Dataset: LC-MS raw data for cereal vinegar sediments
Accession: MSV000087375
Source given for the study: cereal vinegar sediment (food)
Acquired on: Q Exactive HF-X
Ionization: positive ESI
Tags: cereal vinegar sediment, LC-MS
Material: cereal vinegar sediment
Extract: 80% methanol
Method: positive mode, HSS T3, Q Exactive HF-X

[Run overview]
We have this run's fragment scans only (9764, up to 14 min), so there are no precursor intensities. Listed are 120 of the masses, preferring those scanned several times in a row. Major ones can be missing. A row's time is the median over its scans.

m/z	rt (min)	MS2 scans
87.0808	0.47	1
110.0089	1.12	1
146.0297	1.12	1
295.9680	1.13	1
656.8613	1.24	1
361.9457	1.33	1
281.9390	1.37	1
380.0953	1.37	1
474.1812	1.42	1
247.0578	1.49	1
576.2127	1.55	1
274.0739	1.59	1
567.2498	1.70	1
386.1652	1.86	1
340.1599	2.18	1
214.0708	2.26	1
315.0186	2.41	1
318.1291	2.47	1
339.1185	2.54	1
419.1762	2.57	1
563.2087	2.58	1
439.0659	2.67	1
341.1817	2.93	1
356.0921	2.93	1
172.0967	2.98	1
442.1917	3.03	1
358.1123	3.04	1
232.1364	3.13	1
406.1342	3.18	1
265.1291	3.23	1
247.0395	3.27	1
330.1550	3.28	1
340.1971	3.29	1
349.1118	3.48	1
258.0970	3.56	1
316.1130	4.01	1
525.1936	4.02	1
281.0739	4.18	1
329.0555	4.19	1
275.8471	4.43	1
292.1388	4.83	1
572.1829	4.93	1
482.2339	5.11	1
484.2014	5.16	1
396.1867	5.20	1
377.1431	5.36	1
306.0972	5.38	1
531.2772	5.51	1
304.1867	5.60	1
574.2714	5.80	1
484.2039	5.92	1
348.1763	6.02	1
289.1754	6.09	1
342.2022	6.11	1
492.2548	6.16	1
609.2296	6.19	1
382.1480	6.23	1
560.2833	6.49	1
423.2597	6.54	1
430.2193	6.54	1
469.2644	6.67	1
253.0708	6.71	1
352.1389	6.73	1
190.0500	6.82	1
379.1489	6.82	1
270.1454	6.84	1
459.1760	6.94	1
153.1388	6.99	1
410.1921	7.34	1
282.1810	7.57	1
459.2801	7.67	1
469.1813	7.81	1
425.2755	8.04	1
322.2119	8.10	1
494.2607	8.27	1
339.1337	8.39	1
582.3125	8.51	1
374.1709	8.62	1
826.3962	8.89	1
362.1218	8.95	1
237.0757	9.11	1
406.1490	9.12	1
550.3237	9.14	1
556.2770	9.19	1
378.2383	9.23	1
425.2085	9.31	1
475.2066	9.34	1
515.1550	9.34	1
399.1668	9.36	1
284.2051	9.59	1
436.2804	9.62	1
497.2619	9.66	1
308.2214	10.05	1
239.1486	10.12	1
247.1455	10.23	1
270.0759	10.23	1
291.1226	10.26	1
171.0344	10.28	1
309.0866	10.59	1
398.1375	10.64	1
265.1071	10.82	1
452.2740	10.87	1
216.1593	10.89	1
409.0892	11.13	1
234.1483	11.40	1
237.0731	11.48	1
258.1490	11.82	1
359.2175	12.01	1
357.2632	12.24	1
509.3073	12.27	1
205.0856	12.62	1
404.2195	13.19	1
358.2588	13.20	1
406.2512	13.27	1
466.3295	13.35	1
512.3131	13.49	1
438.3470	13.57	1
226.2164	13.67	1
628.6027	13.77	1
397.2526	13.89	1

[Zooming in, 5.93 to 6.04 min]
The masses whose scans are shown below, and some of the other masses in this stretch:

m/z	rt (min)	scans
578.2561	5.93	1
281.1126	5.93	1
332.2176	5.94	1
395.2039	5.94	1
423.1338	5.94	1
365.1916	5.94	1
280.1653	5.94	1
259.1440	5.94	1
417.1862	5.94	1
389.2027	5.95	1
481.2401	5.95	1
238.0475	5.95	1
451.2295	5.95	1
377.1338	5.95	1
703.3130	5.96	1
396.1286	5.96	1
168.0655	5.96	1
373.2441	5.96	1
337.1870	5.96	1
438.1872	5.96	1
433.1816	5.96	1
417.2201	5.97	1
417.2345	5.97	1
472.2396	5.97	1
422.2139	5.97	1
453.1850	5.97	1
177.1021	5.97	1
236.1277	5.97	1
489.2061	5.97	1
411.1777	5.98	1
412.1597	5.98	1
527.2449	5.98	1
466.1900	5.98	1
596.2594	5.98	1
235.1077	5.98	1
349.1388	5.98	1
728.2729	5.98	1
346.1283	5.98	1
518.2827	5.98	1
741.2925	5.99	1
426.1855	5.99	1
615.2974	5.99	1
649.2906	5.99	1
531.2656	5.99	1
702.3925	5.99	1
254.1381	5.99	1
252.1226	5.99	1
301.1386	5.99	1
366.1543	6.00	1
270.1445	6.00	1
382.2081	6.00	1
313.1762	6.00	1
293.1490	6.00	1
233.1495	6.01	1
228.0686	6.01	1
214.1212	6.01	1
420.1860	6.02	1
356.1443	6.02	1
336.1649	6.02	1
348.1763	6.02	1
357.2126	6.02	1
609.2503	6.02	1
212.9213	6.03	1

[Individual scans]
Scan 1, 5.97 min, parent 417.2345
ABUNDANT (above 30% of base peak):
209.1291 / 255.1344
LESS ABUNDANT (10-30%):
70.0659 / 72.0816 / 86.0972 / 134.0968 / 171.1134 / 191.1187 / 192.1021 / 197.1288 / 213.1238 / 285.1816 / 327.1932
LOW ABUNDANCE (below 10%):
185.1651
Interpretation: Fragments with one fitting formula: 171.1134 C8H15N2O2+, 134.0968 C9H12N+, 86.0972 C5H12N+, 72.0816 C4H10N+, 70.0659 C4H8N+. Tentative formulas, best first: C18H33N4O7+, score 0.13.

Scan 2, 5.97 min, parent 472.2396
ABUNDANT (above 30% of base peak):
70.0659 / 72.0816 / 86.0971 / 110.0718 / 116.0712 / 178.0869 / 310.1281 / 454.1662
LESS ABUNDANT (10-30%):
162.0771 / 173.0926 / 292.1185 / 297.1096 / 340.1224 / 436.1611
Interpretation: Tentative composition C20H34N5O8+. The call may need more than this one scan.
Assigned peaks:
- 70.0659 C4H8N+
- 72.0816 C4H10N+
- 86.0971 C5H12N+
- 110.0718 C5H8N3+
- 116.0712 C5H10NO2+
- 162.0771 C6H12NO4+
- 173.0926 C7H13N2O3+
- 178.0869 C10H12NO2+
- 292.1185 C15H18NO5+ (C5H16N4O3 lost)
- 297.1096 C13H17N2O6+ (C7H17N3O2 lost)
- 310.1281 C13H18N4O5+•

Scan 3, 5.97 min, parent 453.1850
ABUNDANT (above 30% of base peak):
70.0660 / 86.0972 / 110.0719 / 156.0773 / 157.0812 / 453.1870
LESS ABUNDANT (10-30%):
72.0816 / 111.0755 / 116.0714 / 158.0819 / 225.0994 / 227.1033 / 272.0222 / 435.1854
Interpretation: Fragments with one fitting formula: 158.0819 C7H12NO3+, 156.0773 C6H10N3O2+, 116.0714 C5H10NO2+, 110.0719 C5H8N3+, 86.0972 C5H12N+, 72.0816 C4H10N+, 70.0660 C4H8N+.

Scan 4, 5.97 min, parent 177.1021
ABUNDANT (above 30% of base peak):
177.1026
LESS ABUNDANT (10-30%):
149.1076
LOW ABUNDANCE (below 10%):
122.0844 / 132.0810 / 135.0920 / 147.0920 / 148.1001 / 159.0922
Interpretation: Ion formula C10H13N2O+; adduct and structure open.
Assigned peaks:
- 132.0810 C9H10N+ (CH3NO lost)
- 135.0920 C8H11N2+ (C2H2O lost)
- 147.0920 C9H11N2+ (CH2O lost)
- 149.1076 C9H13N2+ (CO lost)
- 159.0922 C10H11N2+ (H2O lost)
- 177.1026 C10H13N2O+ (precursor)

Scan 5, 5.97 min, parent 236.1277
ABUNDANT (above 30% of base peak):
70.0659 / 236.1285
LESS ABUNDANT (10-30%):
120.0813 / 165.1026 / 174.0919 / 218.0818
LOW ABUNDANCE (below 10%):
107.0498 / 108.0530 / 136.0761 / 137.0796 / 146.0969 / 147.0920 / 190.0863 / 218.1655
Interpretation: C13H18NO3+; most likely C13H17NO3 as [M+H]+. No structure assigned.
Assigned peaks:
- 70.0659 C4H8N+ (C9H10O3 lost)
- 107.0498 C7H7O+ (C6H11NO2 lost)
- 120.0813 C8H10N+ (C5H8O3 lost)
- 136.0761 C8H10NO+ (C5H8O2 lost)
- 146.0969 C10H12N+ (C3H6O3 lost)
- 174.0919 C11H12NO+ (C2H6O2 lost)
- 190.0863 C11H12NO2+ (C2H6O lost)
- 236.1285 C13H18NO3+ (precursor)

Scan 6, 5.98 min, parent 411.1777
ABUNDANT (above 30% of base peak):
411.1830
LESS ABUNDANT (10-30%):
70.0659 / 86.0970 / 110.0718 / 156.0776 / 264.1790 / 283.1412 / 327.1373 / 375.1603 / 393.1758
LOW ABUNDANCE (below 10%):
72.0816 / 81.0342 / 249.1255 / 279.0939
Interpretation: Neutral losses: C6H10O5 to 249.1255. Fragments with one fitting formula: 156.0776 C6H10N3O2+, 110.0718 C5H8N3+, 86.0970 C5H12N+, 81.0342 C5H5O+, 72.0816 C4H10N+, 70.0659 C4H8N+.

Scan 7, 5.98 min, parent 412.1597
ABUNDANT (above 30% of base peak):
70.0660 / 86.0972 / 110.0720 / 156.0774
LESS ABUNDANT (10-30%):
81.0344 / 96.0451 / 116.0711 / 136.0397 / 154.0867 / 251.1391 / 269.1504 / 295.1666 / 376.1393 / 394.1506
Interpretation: Neutral losses: H2O to 394.1506. Fragments with one fitting formula: 156.0774 C6H10N3O2+, 154.0867 C8H12NO2+, 116.0711 C5H10NO2+, 110.0720 C5H8N3+, 96.0451 C5H6NO+, 86.0972 C5H12N+, 81.0344 C5H5O+, 70.0660 C4H8N+.

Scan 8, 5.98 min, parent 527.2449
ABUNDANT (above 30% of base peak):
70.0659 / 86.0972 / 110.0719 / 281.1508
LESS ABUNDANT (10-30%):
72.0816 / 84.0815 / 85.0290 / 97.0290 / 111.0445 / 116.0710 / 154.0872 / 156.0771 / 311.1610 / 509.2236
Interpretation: Fragments with one fitting formula: 156.0771 C6H10N3O2+, 154.0872 C8H12NO2+, 116.0710 C5H10NO2+, 111.0445 C6H7O2+, 110.0719 C5H8N3+, 97.0290 C5H5O2+, 86.0972 C5H12N+, 85.0290 C4H5O2+, 84.0815 C5H10N+, 72.0816 C4H10N+, 70.0659 C4H8N+.

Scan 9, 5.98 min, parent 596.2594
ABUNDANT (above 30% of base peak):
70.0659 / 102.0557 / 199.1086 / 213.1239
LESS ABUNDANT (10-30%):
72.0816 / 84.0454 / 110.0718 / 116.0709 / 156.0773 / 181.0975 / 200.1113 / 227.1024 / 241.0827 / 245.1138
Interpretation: Fragments with one fitting formula: 156.0773 C6H10N3O2+, 116.0709 C5H10NO2+, 110.0718 C5H8N3+, 102.0557 C4H8NO2+, 72.0816 C4H10N+, 70.0659 C4H8N+.

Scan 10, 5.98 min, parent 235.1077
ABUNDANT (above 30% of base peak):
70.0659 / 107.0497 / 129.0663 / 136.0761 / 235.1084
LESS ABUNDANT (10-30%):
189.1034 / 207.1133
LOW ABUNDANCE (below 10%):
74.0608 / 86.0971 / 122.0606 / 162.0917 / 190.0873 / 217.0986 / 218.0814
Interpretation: Ion formula C12H15N2O3+; adduct and structure open.
Assigned peaks:
- 70.0659 C4H8N+ (C8H7NO3 lost)
- 74.0608 C3H8NO+ (C9H7NO2 lost)
- 107.0497 C7H7O+ (C5H8N2O2 lost)
- 122.0606 C7H8NO+ (C5H7NO2 lost)
- 129.0663 C5H9N2O2+ (C7H6O lost)
- 136.0761 C8H10NO+ (C4H5NO2 lost)
- 162.0917 C10H12NO+ (C2H3NO2 lost)
- 189.1034 C11H13N2O+ (CH2O2 lost)
- 190.0873 C11H12NO2+ (CH3NO lost)
- 207.1133 C11H15N2O2+ (CO lost)
- 217.0986 C12H13N2O2+ (H2O lost)
- 218.0814 C12H12NO3+ (NH3 lost)
- 235.1084 C12H15N2O3+ (precursor)

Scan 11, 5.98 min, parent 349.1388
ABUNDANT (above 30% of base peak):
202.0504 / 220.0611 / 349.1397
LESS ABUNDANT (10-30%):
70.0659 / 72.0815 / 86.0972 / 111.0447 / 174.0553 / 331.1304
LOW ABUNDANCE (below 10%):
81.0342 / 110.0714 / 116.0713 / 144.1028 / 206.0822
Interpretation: C17H21N2O6+; most likely C17H20N2O6 as [M+H]+. No structure assigned.
Assigned peaks:
- 70.0659 C4H8N+
- 72.0815 C4H10N+
- 81.0342 C5H5O+
- 86.0972 C5H12N+
- 111.0447 C6H7O2+
- 116.0713 C5H10NO2+
- 144.1028 C7H14NO2+
- 174.0553 C10H8NO2+ (C7H13NO4 lost)
- 202.0504 C11H8NO3+ (C6H13NO3 lost)
- 206.0822 C11H12NO3+ (C6H9NO3 lost)
- 220.0611 C11H10NO4+ (C6H11NO2 lost)
- 331.1304 C17H19N2O5+ (H2O lost)
- 349.1397 C17H21N2O6+ (precursor)

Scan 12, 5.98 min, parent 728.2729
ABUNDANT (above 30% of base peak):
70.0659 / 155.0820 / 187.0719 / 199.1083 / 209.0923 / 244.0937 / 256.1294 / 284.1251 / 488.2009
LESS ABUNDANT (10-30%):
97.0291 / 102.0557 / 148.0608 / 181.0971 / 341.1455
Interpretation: Fragments with one fitting formula: 155.0820 C7H11N2O2+, 102.0557 C4H8NO2+, 97.0291 C5H5O2+, 70.0659 C4H8N+.

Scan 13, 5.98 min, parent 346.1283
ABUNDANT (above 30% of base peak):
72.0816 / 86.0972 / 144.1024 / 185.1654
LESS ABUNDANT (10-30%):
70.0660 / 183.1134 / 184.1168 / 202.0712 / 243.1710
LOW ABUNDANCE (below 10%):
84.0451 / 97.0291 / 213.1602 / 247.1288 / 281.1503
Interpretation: Fragments with one fitting formula: 144.1024 C7H14NO2+, 97.0291 C5H5O2+, 86.0972 C5H12N+, 84.0451 C4H6NO+, 72.0816 C4H10N+, 70.0660 C4H8N+.

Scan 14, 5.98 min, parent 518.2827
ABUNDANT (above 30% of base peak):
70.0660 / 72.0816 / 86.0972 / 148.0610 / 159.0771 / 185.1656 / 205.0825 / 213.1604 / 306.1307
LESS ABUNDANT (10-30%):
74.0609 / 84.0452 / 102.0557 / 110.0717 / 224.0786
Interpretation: C22H40N5O9+; most likely C22H39N5O9 as [M+H]+. No structure assigned.
Assigned peaks:
- 70.0660 C4H8N+
- 72.0816 C4H10N+
- 74.0609 C3H8NO+
- 84.0452 C4H6NO+
- 86.0972 C5H12N+
- 102.0557 C4H8NO2+
- 110.0717 C5H8N3+
- 148.0610 C5H10NO4+
- 159.0771 C6H11N2O3+
- 185.1656 C10H21N2O+
- 205.0825 C7H13N2O5+
- 213.1604 C11H21N2O2+
- 224.0786 C8H10N5O3+
- 306.1307 C11H20N3O7+

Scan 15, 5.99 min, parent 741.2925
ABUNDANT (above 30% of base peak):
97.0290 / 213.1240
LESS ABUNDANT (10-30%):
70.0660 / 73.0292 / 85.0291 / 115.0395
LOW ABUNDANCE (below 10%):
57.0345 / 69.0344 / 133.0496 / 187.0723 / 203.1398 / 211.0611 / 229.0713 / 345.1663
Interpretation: Fragments with one fitting formula: 115.0395 C5H7O3+, 97.0290 C5H5O2+, 85.0291 C4H5O2+, 73.0292 C3H5O2+, 70.0660 C4H8N+.

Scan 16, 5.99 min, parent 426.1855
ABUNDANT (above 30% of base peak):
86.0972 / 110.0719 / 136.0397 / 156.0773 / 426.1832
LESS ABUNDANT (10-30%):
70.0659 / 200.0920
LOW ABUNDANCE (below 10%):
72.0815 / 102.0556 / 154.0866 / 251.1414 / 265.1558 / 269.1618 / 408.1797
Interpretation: Fragments with one fitting formula: 156.0773 C6H10N3O2+, 154.0866 C8H12NO2+, 110.0719 C5H8N3+, 102.0556 C4H8NO2+, 86.0972 C5H12N+, 72.0815 C4H10N+, 70.0659 C4H8N+.

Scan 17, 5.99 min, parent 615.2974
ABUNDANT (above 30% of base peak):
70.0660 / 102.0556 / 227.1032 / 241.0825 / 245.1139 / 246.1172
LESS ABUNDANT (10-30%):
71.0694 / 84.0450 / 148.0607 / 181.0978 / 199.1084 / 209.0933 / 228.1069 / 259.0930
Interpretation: Fragments with one fitting formula: 102.0556 C4H8NO2+, 84.0450 C4H6NO+, 70.0660 C4H8N+.

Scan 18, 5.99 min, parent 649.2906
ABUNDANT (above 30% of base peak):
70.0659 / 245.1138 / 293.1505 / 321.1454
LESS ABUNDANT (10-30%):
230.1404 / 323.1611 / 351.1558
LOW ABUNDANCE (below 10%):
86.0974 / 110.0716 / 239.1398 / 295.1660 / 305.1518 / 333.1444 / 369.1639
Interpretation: Fragments with one fitting formula: 110.0716 C5H8N3+, 86.0974 C5H12N+, 70.0659 C4H8N+.

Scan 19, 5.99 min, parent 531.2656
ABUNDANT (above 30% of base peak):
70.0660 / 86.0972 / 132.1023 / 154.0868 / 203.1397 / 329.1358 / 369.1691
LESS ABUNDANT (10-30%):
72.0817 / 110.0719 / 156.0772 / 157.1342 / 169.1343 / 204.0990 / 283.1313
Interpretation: Fragments with one fitting formula: 169.1343 C9H17N2O+, 157.1342 C8H17N2O+, 156.0772 C6H10N3O2+, 154.0868 C8H12NO2+, 132.1023 C6H14NO2+, 110.0719 C5H8N3+, 86.0972 C5H12N+, 72.0817 C4H10N+, 70.0660 C4H8N+. Tentative formulas, best first: C23H39N4O10+, score 0.21.

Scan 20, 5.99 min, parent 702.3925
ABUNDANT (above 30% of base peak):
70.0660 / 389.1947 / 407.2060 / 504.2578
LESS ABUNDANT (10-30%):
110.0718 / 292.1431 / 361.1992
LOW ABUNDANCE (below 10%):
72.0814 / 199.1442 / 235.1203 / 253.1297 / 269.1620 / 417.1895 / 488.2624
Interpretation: Fragments with one fitting formula: 110.0718 C5H8N3+, 72.0814 C4H10N+, 70.0660 C4H8N+.

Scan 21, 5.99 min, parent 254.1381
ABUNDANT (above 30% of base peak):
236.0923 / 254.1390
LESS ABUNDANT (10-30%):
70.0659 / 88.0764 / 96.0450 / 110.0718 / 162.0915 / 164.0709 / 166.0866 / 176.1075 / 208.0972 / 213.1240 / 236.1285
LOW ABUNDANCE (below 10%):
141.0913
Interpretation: Ion formula C13H20NO4+; adduct and structure open.
Assigned peaks:
- 70.0659 C4H8N+ (C9H12O4 lost)
- 88.0764 C4H10NO+ (C9H10O3 lost)
- 96.0450 C5H6NO+ (C8H14O3 lost)
- 141.0913 C8H13O2+ (C5H7NO2 lost)
- 162.0915 C10H12NO+ (C3H8O3 lost)
- 164.0709 C9H10NO2+ (C4H10O2 lost)
- 166.0866 C9H12NO2+ (C4H8O2 lost)
- 176.1075 C11H14NO+ (C2H6O3 lost)
- 208.0972 C11H14NO3+ (C2H6O lost)
- 236.1285 C13H18NO3+ (H2O lost)
- 254.1390 C13H20NO4+ (precursor)

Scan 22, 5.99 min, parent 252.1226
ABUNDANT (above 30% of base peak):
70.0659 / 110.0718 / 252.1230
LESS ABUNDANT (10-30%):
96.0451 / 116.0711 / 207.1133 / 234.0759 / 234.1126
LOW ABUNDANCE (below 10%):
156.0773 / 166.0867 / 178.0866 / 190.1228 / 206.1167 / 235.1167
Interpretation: Tentative composition C13H18NO4+.
Assigned peaks:
- 70.0659 C4H8N+ (C9H10O4 lost)
- 96.0451 C5H6NO+ (C8H12O3 lost)
- 116.0711 C5H10NO2+ (C8H8O2 lost)
- 178.0866 C10H12NO2+ (C3H6O2 lost)
- 190.1228 C12H16NO+ (CH2O3 lost)
- 234.1126 C13H16NO3+ (H2O lost)
- 252.1230 C13H18NO4+ (precursor)

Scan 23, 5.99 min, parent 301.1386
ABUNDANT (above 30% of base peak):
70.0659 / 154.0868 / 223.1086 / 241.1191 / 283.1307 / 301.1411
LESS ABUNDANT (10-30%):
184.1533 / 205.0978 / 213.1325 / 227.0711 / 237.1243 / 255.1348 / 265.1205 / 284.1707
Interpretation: C13H21N2O6+; most likely C13H20N2O6 as [M+H]+. No structure assigned.
Assigned peaks:
- 70.0659 C4H8N+
- 154.0868 C8H12NO2+ (C5H9NO4 lost)
- 205.0978 C11H13N2O2+
- 223.1086 C11H15N2O3+ (C2H6O3 lost)
- 237.1243 C12H17N2O3+ (CH2O2 + H2O lost)
- 241.1191 C11H17N2O4+ (C2H4O2 lost)
- 255.1348 C12H19N2O4+ (CH2O2 lost)
- 265.1205 C13H17N2O4+ (2 H2O lost)
- 283.1307 C13H19N2O5+ (H2O lost)
- 301.1411 C13H21N2O6+ (precursor)

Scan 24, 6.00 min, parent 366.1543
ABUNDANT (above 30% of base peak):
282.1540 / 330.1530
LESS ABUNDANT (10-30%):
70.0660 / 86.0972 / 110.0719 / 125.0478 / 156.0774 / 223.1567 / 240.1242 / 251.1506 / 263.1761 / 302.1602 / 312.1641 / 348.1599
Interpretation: Fragments with one fitting formula: 156.0774 C6H10N3O2+, 110.0719 C5H8N3+, 86.0972 C5H12N+, 70.0660 C4H8N+.

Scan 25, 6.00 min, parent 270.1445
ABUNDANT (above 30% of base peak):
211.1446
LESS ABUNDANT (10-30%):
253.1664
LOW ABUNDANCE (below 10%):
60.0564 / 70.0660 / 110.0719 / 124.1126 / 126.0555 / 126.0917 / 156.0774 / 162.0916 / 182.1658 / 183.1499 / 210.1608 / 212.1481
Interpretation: Tentative composition C12H20N3O4+. A better scan would help confirm this.
Possible structures for C12H19N3O4 [M+H]+ (probability):
- Pro-Pro-Gly, O=C(O)CNC(=O)C1CCCN1C(=O)C1CCCN1: 0.14
- other: 0.86
Assigned peaks:
- 183.1499 C10H19N2O+ (C2HNO3 lost)
- 211.1446 C11H19N2O2+ (CHNO2 lost)

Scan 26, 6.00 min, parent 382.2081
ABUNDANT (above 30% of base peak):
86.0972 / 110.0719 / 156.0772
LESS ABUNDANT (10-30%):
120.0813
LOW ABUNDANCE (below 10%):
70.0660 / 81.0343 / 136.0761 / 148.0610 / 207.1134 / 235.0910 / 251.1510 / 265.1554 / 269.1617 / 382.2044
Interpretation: C17H28N5O5+; most likely C17H27N5O5 as [M+H]+. No structure assigned.
Assigned peaks:
- 86.0972 C5H12N+
- 110.0719 C5H8N3+
- 120.0813 C8H10N+
- 136.0761 C8H10NO+
- 156.0772 C6H10N3O2+
- 207.1134 C11H15N2O2+ (C6H13N3O3 lost)
- 269.1617 C12H21N4O3+ (C5H7NO2 lost)

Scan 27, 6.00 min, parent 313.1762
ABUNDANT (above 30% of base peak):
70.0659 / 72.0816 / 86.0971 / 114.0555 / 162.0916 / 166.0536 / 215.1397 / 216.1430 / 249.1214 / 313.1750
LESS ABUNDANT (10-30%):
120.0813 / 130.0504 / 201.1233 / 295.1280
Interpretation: Fragments with one fitting formula: 130.0504 C5H8NO3+, 120.0813 C8H10N+, 114.0555 C5H8NO2+, 86.0971 C5H12N+, 72.0816 C4H10N+, 70.0659 C4H8N+.

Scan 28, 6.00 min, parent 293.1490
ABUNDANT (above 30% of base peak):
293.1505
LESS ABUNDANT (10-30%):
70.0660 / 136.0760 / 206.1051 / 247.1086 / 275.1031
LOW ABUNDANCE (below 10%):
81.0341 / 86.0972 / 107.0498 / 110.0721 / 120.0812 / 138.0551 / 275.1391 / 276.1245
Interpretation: Tentative composition C15H21N2O4+.
Assigned peaks:
- 70.0660 C4H8N+
- 81.0341 C5H5O+
- 86.0972 C5H12N+
- 107.0498 C7H7O+ (C8H14N2O3 lost)
- 120.0812 C8H10N+ (C7H11NO4 lost)
- 136.0760 C8H10NO+ (C7H11NO3 lost)
- 138.0551 C7H8NO2+ (C8H13NO2 lost)
- 206.1051 C11H14N2O2+•
- 247.1086 C13H15N2O3+ (C2H6O lost)
- 276.1245 C15H18NO4+ (NH3 lost)
- 293.1505 C15H21N2O4+ (precursor)

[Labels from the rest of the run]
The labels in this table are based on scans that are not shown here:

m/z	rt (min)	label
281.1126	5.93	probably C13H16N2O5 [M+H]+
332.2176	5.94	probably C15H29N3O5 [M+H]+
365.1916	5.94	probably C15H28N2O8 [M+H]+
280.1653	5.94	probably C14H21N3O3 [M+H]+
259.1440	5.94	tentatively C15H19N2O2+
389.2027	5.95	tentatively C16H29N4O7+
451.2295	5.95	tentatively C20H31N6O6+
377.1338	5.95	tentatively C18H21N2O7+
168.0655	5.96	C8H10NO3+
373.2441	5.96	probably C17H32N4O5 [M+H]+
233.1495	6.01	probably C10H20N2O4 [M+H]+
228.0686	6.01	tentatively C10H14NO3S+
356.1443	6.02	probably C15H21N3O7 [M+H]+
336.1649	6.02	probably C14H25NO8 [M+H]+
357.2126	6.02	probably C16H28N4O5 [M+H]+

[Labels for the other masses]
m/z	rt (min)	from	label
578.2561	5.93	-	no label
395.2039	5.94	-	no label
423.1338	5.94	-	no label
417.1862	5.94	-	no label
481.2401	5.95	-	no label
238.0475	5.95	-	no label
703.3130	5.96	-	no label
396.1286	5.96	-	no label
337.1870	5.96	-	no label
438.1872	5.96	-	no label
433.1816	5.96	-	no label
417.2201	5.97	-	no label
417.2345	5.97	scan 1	no label
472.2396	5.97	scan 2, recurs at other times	tentatively C20H34N5O8+ (perhaps background, or a peak's tail)
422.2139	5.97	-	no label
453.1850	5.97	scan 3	no label
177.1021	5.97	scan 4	C10H13N2O+
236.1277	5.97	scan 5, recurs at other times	probably C13H17NO3 [M+H]+ (perhaps background, or a peak's tail)
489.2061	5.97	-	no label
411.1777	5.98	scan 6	no label
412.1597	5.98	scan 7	no label
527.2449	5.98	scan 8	no label
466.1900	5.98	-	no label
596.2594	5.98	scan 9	no label
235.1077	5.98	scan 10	C12H15N2O3+
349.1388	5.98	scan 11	probably C17H20N2O6 [M+H]+
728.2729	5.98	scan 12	no label
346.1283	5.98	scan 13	no label
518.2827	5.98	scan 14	probably C22H39N5O9 [M+H]+
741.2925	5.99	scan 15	no label
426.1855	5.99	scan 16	no label
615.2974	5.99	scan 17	no label
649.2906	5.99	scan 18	no label
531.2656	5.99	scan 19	no label
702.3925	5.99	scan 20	no label
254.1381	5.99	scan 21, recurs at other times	C13H20NO4+ (perhaps background, or a peak's tail)
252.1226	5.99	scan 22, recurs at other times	tentatively C13H18NO4+ (perhaps background, or a peak's tail)
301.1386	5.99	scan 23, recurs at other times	probably C13H20N2O6 [M+H]+ (perhaps background, or a peak's tail)
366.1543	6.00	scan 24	no label
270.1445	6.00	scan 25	tentatively C12H20N3O4+
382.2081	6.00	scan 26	probably C17H27N5O5 [M+H]+
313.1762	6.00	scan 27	no label
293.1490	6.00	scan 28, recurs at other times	tentatively C15H21N2O4+ (perhaps background, or a peak's tail)
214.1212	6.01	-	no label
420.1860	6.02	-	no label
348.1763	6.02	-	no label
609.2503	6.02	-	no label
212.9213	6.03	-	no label